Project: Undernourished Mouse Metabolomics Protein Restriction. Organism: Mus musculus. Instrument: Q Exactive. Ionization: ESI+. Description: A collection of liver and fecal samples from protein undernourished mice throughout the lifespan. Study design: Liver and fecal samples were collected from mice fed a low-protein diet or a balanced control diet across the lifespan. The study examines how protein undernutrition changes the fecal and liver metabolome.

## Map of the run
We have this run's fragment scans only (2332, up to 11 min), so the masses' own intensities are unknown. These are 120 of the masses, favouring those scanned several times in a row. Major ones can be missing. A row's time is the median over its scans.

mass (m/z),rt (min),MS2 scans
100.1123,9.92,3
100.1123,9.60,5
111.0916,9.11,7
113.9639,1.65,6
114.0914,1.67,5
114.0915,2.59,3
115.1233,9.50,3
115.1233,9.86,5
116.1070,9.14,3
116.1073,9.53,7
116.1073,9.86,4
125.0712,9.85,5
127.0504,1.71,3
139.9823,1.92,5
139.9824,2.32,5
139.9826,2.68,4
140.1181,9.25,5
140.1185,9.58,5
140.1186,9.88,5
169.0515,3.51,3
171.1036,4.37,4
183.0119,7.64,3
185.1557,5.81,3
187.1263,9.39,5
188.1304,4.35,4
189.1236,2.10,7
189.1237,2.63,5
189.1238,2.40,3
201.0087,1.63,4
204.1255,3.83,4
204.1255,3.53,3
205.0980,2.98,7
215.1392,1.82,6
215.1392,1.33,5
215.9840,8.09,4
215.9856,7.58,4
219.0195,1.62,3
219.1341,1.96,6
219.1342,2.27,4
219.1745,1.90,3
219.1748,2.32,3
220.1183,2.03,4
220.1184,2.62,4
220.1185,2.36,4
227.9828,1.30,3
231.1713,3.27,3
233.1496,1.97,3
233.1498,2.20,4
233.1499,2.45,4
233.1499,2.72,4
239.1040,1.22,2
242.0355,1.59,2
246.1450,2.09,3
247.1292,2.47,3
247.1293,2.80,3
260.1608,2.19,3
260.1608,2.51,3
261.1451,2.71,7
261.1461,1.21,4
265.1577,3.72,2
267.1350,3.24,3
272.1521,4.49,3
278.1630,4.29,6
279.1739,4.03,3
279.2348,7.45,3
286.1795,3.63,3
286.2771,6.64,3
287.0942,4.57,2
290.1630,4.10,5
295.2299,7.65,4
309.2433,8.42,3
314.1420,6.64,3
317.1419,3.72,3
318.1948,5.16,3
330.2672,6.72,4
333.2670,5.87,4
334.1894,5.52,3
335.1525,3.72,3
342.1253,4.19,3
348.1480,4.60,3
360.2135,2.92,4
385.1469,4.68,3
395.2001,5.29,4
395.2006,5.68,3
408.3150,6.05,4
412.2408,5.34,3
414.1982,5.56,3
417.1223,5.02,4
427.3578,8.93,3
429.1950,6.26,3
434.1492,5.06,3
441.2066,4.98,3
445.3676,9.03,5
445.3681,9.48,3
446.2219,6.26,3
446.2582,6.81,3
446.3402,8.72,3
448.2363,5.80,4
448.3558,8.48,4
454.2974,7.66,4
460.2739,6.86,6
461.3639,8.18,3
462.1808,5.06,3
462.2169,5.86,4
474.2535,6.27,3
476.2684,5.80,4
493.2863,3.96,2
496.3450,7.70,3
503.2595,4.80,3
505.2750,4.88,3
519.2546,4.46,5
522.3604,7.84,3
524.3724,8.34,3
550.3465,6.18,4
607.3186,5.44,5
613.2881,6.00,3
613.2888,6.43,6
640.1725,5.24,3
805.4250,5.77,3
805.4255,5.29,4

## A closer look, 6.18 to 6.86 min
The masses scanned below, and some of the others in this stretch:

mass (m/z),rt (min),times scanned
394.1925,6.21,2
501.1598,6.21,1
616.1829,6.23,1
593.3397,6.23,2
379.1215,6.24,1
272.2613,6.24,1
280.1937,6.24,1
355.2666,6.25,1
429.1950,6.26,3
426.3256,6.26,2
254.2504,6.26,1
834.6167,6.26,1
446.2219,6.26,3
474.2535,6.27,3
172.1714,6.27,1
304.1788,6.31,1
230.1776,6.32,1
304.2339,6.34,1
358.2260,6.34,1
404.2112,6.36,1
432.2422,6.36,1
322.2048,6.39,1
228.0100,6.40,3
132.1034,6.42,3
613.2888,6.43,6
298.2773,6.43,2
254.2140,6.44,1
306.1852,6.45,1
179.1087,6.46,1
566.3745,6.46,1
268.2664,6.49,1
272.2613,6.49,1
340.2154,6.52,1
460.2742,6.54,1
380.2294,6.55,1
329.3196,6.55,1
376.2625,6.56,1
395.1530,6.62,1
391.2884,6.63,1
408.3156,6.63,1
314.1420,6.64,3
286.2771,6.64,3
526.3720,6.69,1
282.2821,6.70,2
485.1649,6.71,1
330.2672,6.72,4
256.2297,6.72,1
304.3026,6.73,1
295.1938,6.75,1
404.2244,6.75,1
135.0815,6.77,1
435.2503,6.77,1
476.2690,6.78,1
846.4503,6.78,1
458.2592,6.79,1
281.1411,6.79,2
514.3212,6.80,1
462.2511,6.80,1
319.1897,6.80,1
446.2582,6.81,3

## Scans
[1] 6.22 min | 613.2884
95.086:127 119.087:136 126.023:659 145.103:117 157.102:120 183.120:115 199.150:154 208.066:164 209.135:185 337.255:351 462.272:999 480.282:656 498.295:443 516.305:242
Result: Tentatively 3-Sulfocholyltaurine, CC(CCC(=O)NCCS(=O)(=O)O)C1CCC2C3C(O)CC4CC(OS(=O)(=O)O)CCC4(C)C3CC(O)C12C or a related isomer (C26H45NO10S2, [M+NH4]+). Likely class: Steroids and steroid derivatives.
Candidates for C26H45NO10S2 [M+NH4]+, with the chance of each: 3-Sulfocholyltaurine, CC(CCC(=O)NCCS(=O)(=O)O)C1CCC2C3C(O)CC4CC(OS(=O)(=O)O)CCC4(C)C3CC(O)C12C (26%); CC(CCC(=O)NCCS(=O)(=O)O)C1CCC2C3C(OS(=O)(=O)O)CC4CC(O)CCC4(C)C3CC(O)C12C (16%); not listed (58%)
Assigned peaks: 498.295: C23H48NO6S2+ (C3HNO4 lost); 208.066: C7H14NO4S+; 157.102: C12H13+; 145.103: C11H13+; 126.023: C2H8NO3S+; 119.087: C9H11+; 95.086: C7H11+

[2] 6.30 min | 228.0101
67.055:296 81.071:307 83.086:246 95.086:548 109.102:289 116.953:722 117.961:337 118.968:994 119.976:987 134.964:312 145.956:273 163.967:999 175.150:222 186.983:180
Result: Reads as inorganic or metal-containing ion.

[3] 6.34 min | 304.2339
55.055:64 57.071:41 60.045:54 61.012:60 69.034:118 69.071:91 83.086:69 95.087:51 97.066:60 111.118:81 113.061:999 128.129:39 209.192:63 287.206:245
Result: Best ion formula, uncertain: C16H34NO2S+. This scan alone may not settle the call.
Assigned peaks: 287.206: C16H31O2S+ (NH3 lost); 209.192: C14H25O+; 113.061: C6H9O2+; 111.118: C8H15+ (C8H19NO2S lost); 97.066: C6H9O+; 95.087: C7H11+; 83.086: C6H11+; 69.071: C5H9+; 69.034: C4H5O+; 61.012: C2H5S+; 60.045: C2H6NO+; 57.071: C4H9+; 55.055: C4H7+

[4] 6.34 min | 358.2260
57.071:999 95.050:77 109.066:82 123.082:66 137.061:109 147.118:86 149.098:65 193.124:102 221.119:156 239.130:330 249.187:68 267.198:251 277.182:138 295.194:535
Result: Best ion formula, uncertain: C18H32NO6+. Another ion of the same compound would help confirm this.
Assigned peaks: 295.194: C17H27O4+ (CH5NO2 lost); 277.182: C17H25O3+; 267.198: C16H27O3+ (C2H5NO3 lost); 249.187: C16H25O2+ (C2H7NO4 lost); 239.130: C13H19O4+ (C5H13NO2 lost); 193.124: C12H17O2+ (C6H15NO4 lost); 149.098: C10H13O+; 147.118: C11H15+; 137.061: C8H9O2+; 123.082: C8H11O+; 109.066: C7H9O+; 95.050: C6H7O+; 57.071: C4H9+

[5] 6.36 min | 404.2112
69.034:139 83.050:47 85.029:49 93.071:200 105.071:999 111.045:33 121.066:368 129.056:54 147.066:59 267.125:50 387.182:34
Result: C23H27N5O3, seen as [M+H-H2O]+. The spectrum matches Prazobind, COc1cc2nc(N3CCN(C(=O)C4=CC5C=CC4CC5)CC3)nc(N)c2cc1OC (MSI level 2). Stereochemistry is not determined.
Assigned peaks: 147.066: C7H7N4+; 121.066: C8H9O+; 105.071: C8H9+ from *C1=CC2C=CC1CC2; 93.071: C7H9+; 69.034: C4H5O+

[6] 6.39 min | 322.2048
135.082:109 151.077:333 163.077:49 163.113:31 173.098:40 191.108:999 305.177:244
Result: The ion is C18H28NO4+. This scan alone may not settle the call.
Assigned peaks: 305.177: C18H25O4+ (NH3 lost); 191.108: C12H15O2+ (C6H13NO2 lost); 173.098: C12H13O+ (C6H15NO3 lost); 163.077: C10H11O2+ (C8H17NO2 lost); 151.077: C9H11O2+ (C9H17NO2 lost); 135.082: C9H11O+ (C9H17NO3 lost)

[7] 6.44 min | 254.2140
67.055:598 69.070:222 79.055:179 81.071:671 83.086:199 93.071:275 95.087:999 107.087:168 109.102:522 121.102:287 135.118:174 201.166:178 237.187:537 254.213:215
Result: Best ion formula, uncertain: C15H28NO2+. May be an in-source fragment.
Assigned peaks: 254.213: precursor; 237.187: C15H25O2+ (NH3 lost); 201.166: C15H21+ (2 H2O + NH3 lost); 135.118: C10H15+ (C5H13NO2 lost); 121.102: C9H13+ (C6H15NO2 lost); 109.102: C8H13+ (C7H15NO2 lost); 107.087: C8H11+ (C7H17NO2 lost); 95.087: C7H11+ (C8H17NO2 lost); 93.071: C7H9+ (C8H19NO2 lost); 83.086: C6H11+ (C9H17NO2 lost); 81.071: C6H9+ (C9H19NO2 lost); 79.055: C6H7+ (C9H21NO2 lost); 69.070: C5H9+ (C10H19NO2 lost); 67.055: C5H7+ (C10H21NO2 lost)

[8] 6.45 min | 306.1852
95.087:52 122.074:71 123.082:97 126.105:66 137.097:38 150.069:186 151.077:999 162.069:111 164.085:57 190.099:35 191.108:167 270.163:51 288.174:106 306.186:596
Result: Neutral losses: H2O to 288.174. Small ions: 95.087 C7H11+. Ranked ion formulas (unconfirmed): C13H28N3O3S+, score 0.14. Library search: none.

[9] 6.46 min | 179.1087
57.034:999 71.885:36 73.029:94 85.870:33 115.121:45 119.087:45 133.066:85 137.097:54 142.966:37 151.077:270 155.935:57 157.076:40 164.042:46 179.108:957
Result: Ion C11H15O2+, likely [M+H]+ of C11H14O2; structure open.
Candidates for C11H14O2 [M+H]+, with the chance of each: 1-(4-ethoxyphenyl)propan-1-one, CCOc1ccc(C(=O)CC)cc1 (19%); 5-phenylvaleric acid, O=C(O)CCCCc1ccccc1 (5%); not listed (76%)
Assigned peaks: 179.108: precursor; 151.077: C9H11O2+ (C2H4 lost); 137.097: C9H13O+ (C2H2O lost); 133.066: C9H9O+ (C2H6O lost); 119.087: C9H11+ (C2H4O2 lost); 73.029: C3H5O2+ (C8H10 lost); 57.034: C3H5O+ (C8H10O lost)

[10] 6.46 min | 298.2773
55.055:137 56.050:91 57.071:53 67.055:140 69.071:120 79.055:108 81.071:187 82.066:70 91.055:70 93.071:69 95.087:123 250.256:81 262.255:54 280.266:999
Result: Best ion formula, uncertain: C18H36NO2+. This scan alone may not settle the call.
Assigned peaks: 280.266: C18H34NO+ (H2O lost); 262.255: C18H32N+ (2 H2O lost); 250.256: C17H32N+ (CH4O2 lost); 95.087: C7H11+; 93.071: C7H9+; 91.055: C7H7+; 82.066: C5H8N+; 81.071: C6H9+; 79.055: C6H7+; 69.071: C5H9+; 67.055: C5H7+; 57.071: C4H9+; 56.050: C3H6N+; 55.055: C4H7+

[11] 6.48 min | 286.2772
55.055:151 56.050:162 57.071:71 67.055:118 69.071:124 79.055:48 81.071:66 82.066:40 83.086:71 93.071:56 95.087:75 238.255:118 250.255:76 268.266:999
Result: Ion C17H36NO2+, likely [M+H]+ of C17H35NO2; structure open. This scan alone may not settle the call.
Assigned peaks: 268.266: C17H34NO+ (H2O lost); 250.255: C17H32N+ (2 H2O lost); 238.255: C16H32N+ (CH4O2 lost); 95.087: C7H11+; 93.071: C7H9+; 83.086: C6H11+; 81.071: C6H9+; 79.055: C6H7+; 69.071: C5H9+; 67.055: C5H7+; 57.071: C4H9+; 56.050: C3H6N+; 55.055: C4H7+

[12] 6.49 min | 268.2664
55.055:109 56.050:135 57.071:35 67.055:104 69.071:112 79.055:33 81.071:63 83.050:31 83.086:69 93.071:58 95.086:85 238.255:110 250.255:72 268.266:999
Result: The ion is C17H34NO+.
Assigned peaks: 268.266: precursor; 250.255: C17H32N+ (H2O lost); 238.255: C16H32N+ (CH2O lost); 95.086: C7H11+ (C10H23NO lost); 93.071: C7H9+; 83.086: C6H11+ (C11H23NO lost); 83.050: C5H7O+ (C12H27N lost); 81.071: C6H9+ (C11H25NO lost); 79.055: C6H7+; 69.071: C5H9+ (C12H25NO lost); 67.055: C5H7+; 57.071: C4H9+; 56.050: C3H6N+; 55.055: C4H7+

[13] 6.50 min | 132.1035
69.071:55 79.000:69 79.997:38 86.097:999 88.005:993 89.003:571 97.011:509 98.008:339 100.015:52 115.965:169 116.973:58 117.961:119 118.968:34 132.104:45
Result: The ion is C6H14NO2+. This scan alone may not settle the call. Some main peaks are unassigned, so the spectrum may be mixed.

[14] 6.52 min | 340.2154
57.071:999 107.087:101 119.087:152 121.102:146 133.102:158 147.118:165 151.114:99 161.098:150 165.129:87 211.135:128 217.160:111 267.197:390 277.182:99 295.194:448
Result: The ion is C18H30NO5+. This scan alone may not settle the call.
Assigned peaks: 295.194: C17H27O4+ (CH3NO lost); 277.182: C17H25O3+ (CH5NO2 lost); 267.197: C16H27O3+ (C2H3NO2 lost); 217.160: C15H21O+ (C3H9NO4 lost); 211.135: C12H19O3+ (C6H11NO2 lost); 165.129: C11H17O+ (C7H13NO4 lost); 161.098: C11H13O+ (C7H17NO4 lost); 151.114: C10H15O+ (C8H15NO4 lost); 147.118: C11H15+ (C7H15NO5 lost); 133.102: C10H13+; 121.102: C9H13+; 119.087: C9H11+; 107.087: C8H11+; 57.071: C4H9+

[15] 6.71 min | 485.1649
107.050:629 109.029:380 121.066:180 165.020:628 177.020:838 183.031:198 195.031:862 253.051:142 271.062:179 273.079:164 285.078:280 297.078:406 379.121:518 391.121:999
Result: Ion C29H25O7+, likely [M+H]+ of C29H24O7; structure open. Likely class: Diarylheptanoids. This scan alone may not settle the call.
Assigned peaks: 391.121: C23H19O6+ (C6H6O lost); 379.121: C22H19O6+ (C7H6O lost); 297.078: C17H13O5+ (C12H12O2 lost); 285.078: C16H13O5+; 273.079: C15H13O5+; 271.062: C15H11O5+; 253.051: C15H9O4+; 195.031: C9H7O5+; 183.031: C8H7O5+; 177.020: C9H5O4+; 165.020: C8H5O4+; 121.066: C8H9O+; 109.029: C6H5O2+; 107.050: C7H7O+

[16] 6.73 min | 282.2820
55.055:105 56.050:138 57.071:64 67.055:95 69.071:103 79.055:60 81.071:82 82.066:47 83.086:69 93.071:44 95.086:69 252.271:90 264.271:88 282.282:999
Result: Best ion formula, uncertain: C18H36NO+. This scan alone may not settle the call.
Assigned peaks: 282.282: precursor; 264.271: C18H34N+ (H2O lost); 252.271: C17H34N+ (CH2O lost); 95.086: C7H11+ (C11H25NO lost); 93.071: C7H9+; 83.086: C6H11+ (C12H25NO lost); 82.066: C5H8N+; 81.071: C6H9+; 79.055: C6H7+; 69.071: C5H9+; 67.055: C5H7+; 57.071: C4H9+; 56.050: C3H6N+; 55.055: C4H7+

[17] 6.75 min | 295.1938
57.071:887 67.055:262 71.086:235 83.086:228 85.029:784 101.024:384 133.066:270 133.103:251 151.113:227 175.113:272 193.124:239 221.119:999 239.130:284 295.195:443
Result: The ion is C17H27O4+.
Assigned peaks: 295.195: precursor; 239.130: C13H19O4+ (C4H8 lost); 221.119: C13H17O3+ (C4H10O lost); 193.124: C12H17O2+ (C5H10O2 lost); 175.113: C12H15O+ (C5H12O3 lost); 151.113: C10H15O+ (C7H12O3 lost); 133.103: C10H13+ (C7H14O4 lost); 133.066: C9H9O+ (C8H18O3 lost); 101.024: C4H5O3+ (C13H22O lost); 85.029: C4H5O2+; 83.086: C6H11+; 71.086: C5H11+; 67.055: C5H7+; 57.071: C4H9+

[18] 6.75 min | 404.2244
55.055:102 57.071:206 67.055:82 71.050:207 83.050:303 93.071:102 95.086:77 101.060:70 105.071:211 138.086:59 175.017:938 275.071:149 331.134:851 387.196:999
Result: Neutral losses: NH3 to 387.196. Ranked ion formulas (unconfirmed): C26H30NO3+, score 0.70; C18H34N3O5S+, score 0.24. If C26H30NO3+: assigned ions: 387.196 C26H27O3+, 331.134 C22H19O3+, 275.071 C18H11O3+, 105.071 C8H9+, 101.060 C5H9O2+, 95.086 C7H11+, 93.071 C7H9+, 83.050 C5H7O+, 71.050 C4H7O+, 67.055 C5H7+, 57.071 C4H9+, 55.055 C4H7+. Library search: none.

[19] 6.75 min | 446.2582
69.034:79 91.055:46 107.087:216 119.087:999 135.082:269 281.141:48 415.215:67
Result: Ion C25H36NO6+, likely [M+NH4]+ of C25H32O6; structure open. This scan alone may not settle the call.
Candidates for C25H32O6 [M+NH4]+, with the chance of each: Cc1ccc(C2OC(C(O)CO)C3OC(c4ccc(C)c(C)c4)OC(C)C3O2)cc1C (11%); Cc1ccc(C2OC3COC(c4ccc(C(C)C)cc4)OC3C(C(O)CO)O2)cc1C (7%); Cc1ccc(C2OCC3OC(c4ccc(C(C)C)cc4)OC(C(O)CO)C3O2)cc1C (4%); not listed (78%)
Assigned peaks: 415.215: C24H31O6+ (CH5N lost); 281.141: C15H21O5+ (C10H15NO lost); 135.082: C9H11O+; 119.087: C9H11+; 107.087: C8H11+; 91.055: C7H7+; 69.034: C4H5O+

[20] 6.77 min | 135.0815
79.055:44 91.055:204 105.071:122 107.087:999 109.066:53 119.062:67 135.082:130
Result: Ion C9H11O+, likely [M+H]+ of C9H10O; structure open. This scan alone may not settle the call.
Candidates for C9H10O [M+H]+, with the chance of each: 3,4-Dimethylbenzaldehyde, Cc1ccc(C=O)cc1C (11%); 2,4-Dimethylbenzaldehyde, Cc1ccc(C=O)c(C)c1 (5%); 3,5-Dimethylbenzaldehyde, Cc1cc(C)cc(C=O)c1 (3%); not listed (81%)
Assigned peaks: 135.082: precursor; 109.066: C7H9O+ (C2H2 lost); 107.087: C8H11+ (CO lost); 105.071: C8H9+ (CH2O lost); 91.055: C7H7+ (C2H4O lost); 79.055: C6H7+ (C3H4O lost)

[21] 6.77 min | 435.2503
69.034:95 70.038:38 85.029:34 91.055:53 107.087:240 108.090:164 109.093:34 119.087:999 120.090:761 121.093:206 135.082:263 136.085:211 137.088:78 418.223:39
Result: Small ions: 107.087 C8H11+. No confident formula. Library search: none.

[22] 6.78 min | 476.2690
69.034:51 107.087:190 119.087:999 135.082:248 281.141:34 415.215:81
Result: Best ion formula, uncertain: C26H38NO7+.
Assigned peaks: 415.215: C24H31O6+ (C2H7NO lost); 135.082: C9H11O+; 119.087: C9H11+; 107.087: C8H11+; 69.034: C4H5O+

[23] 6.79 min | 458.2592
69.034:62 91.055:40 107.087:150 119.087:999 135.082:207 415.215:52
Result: Small ions: 107.087 C8H11+. Ranked ion formulas (unconfirmed): C23H40NO6S+, score 0.44; C19H40NO11+, score 0.12. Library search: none.

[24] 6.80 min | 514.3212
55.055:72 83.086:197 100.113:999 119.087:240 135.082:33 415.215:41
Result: Best ion formula, uncertain: C30H44NO6+.
Assigned peaks: 415.215: C24H31O6+ (C6H13N lost); 119.087: C9H11+; 100.113: C6H14N+; 83.086: C6H11+; 55.055: C4H7+

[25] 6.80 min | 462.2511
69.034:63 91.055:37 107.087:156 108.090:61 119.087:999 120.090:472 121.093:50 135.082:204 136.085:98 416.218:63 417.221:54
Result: Small ions: 107.087 C8H11+. No confident formula. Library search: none.

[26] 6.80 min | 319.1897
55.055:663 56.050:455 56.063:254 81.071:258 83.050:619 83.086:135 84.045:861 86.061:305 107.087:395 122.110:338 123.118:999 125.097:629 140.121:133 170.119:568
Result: Small ions: 123.118 C9H15+, 107.087 C8H11+, 86.061 C4H8NO+, 84.045 C4H6NO+, 83.086 C6H11+, 81.071 C6H9+, 56.050 C3H6N+, 55.055 C4H7+. Commonly read as 84.045 (glutamate or glutamine fragment), though other structures fit. Ranked ion formulas (unconfirmed): C14H27N2O6+, score 0.24. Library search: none.

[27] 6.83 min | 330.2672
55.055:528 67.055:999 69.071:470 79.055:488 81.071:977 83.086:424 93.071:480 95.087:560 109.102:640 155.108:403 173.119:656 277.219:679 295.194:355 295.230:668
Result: Ion C18H36NO4+, likely [M+NH4]+ of C18H32O4; structure open. This scan alone may not settle the call.
Assigned peaks: 295.230: C18H31O3+ (H2O + NH3 lost); 277.219: C18H29O2+ (2 H2O + NH3 lost); 173.119: C9H17O3+ (C9H19NO lost); 155.108: C9H15O2+ (C9H21NO2 lost); 109.102: C8H13+; 95.087: C7H11+; 93.071: C7H9+; 83.086: C6H11+; 81.071: C6H9+; 79.055: C6H7+; 69.071: C5H9+; 67.055: C5H7+; 55.055: C4H7+

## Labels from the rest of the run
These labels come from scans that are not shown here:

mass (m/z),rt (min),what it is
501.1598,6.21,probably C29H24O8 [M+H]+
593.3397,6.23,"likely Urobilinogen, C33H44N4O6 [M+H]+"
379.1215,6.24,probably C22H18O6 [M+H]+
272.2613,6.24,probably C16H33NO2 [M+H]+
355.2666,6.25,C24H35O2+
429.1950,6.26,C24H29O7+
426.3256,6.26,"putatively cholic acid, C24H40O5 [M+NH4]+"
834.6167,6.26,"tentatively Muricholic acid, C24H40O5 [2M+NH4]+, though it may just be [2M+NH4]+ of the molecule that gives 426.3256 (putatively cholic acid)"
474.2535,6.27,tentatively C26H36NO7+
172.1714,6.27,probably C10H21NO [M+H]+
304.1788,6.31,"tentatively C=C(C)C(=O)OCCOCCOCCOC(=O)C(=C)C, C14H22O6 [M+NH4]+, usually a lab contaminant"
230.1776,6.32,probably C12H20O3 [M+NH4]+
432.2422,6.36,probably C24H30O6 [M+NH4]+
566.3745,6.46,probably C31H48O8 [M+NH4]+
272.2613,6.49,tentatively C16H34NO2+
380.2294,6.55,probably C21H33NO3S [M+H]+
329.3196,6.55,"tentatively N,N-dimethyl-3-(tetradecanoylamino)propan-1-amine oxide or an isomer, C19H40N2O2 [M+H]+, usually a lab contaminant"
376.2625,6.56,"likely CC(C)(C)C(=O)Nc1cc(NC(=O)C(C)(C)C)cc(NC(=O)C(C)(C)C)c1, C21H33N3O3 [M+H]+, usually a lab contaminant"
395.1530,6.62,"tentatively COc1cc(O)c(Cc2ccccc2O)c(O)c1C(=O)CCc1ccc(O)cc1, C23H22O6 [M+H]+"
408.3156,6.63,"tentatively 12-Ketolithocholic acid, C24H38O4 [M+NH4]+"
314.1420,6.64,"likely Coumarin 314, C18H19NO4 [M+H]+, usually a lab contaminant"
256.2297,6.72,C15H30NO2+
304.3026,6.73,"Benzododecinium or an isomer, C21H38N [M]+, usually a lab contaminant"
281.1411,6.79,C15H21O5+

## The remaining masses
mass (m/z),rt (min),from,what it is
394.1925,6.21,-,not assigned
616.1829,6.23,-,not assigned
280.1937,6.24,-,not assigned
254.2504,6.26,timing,probably [M+H-H2O]+ of the molecule that gives 272.2613 (C16H33NO2)
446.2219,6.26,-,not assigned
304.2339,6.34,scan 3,tentatively C16H34NO2S+
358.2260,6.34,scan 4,tentatively C18H32NO6+
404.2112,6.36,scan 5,"putatively Prazobind, C23H27N5O3 [M+H-H2O]+"
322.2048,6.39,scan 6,probably C18H28NO4+
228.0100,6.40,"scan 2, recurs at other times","probably an inorganic or metal-containing ion (perhaps background, or a peak's tail)"
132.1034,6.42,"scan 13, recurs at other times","probably C6H14NO2+ (the spectrum may be mixed) (perhaps background, or a peak's tail)"
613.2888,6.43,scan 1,"tentatively 3-Sulfocholyltaurine or an isomer, C26H45NO10S2 [M+NH4]+"
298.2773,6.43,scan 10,tentatively C18H36NO2+
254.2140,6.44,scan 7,tentatively C15H28NO2+
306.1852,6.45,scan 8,not assigned
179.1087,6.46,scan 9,probably C11H14O2 [M+H]+
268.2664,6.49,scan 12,C17H34NO+
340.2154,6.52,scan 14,probably C18H30NO5+
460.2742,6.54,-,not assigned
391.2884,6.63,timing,probably [M+H]+ of the molecule that gives 408.3156 (tentatively 12-Ketolithocholic acid)
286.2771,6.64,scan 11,probably C17H35NO2 [M+H]+
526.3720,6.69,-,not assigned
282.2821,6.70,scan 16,tentatively C18H36NO+
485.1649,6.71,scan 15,probably C29H24O7 [M+H]+
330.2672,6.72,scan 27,probably C18H32O4 [M+NH4]+
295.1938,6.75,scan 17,C17H27O4+
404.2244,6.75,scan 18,not assigned
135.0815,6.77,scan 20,probably C9H10O [M+H]+
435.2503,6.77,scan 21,not assigned
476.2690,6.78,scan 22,tentatively C26H38NO7+
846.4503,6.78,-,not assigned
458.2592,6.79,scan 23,not assigned
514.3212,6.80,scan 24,tentatively C30H44NO6+
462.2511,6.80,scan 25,not assigned
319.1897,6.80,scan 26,not assigned
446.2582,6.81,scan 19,probably C25H32O6 [M+NH4]+

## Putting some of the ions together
- At 6.24 min, 2 masses probably come from one molecule, C16H33NO2: 272.2613 [M+H]+ and 254.2504 [M+H-H2O]+.
- At 6.63 min, 2 masses probably come from one molecule, tentatively 12-Ketolithocholic acid (C24H38O4): 408.3156 [M+NH4]+ and 391.2884 [M+H]+.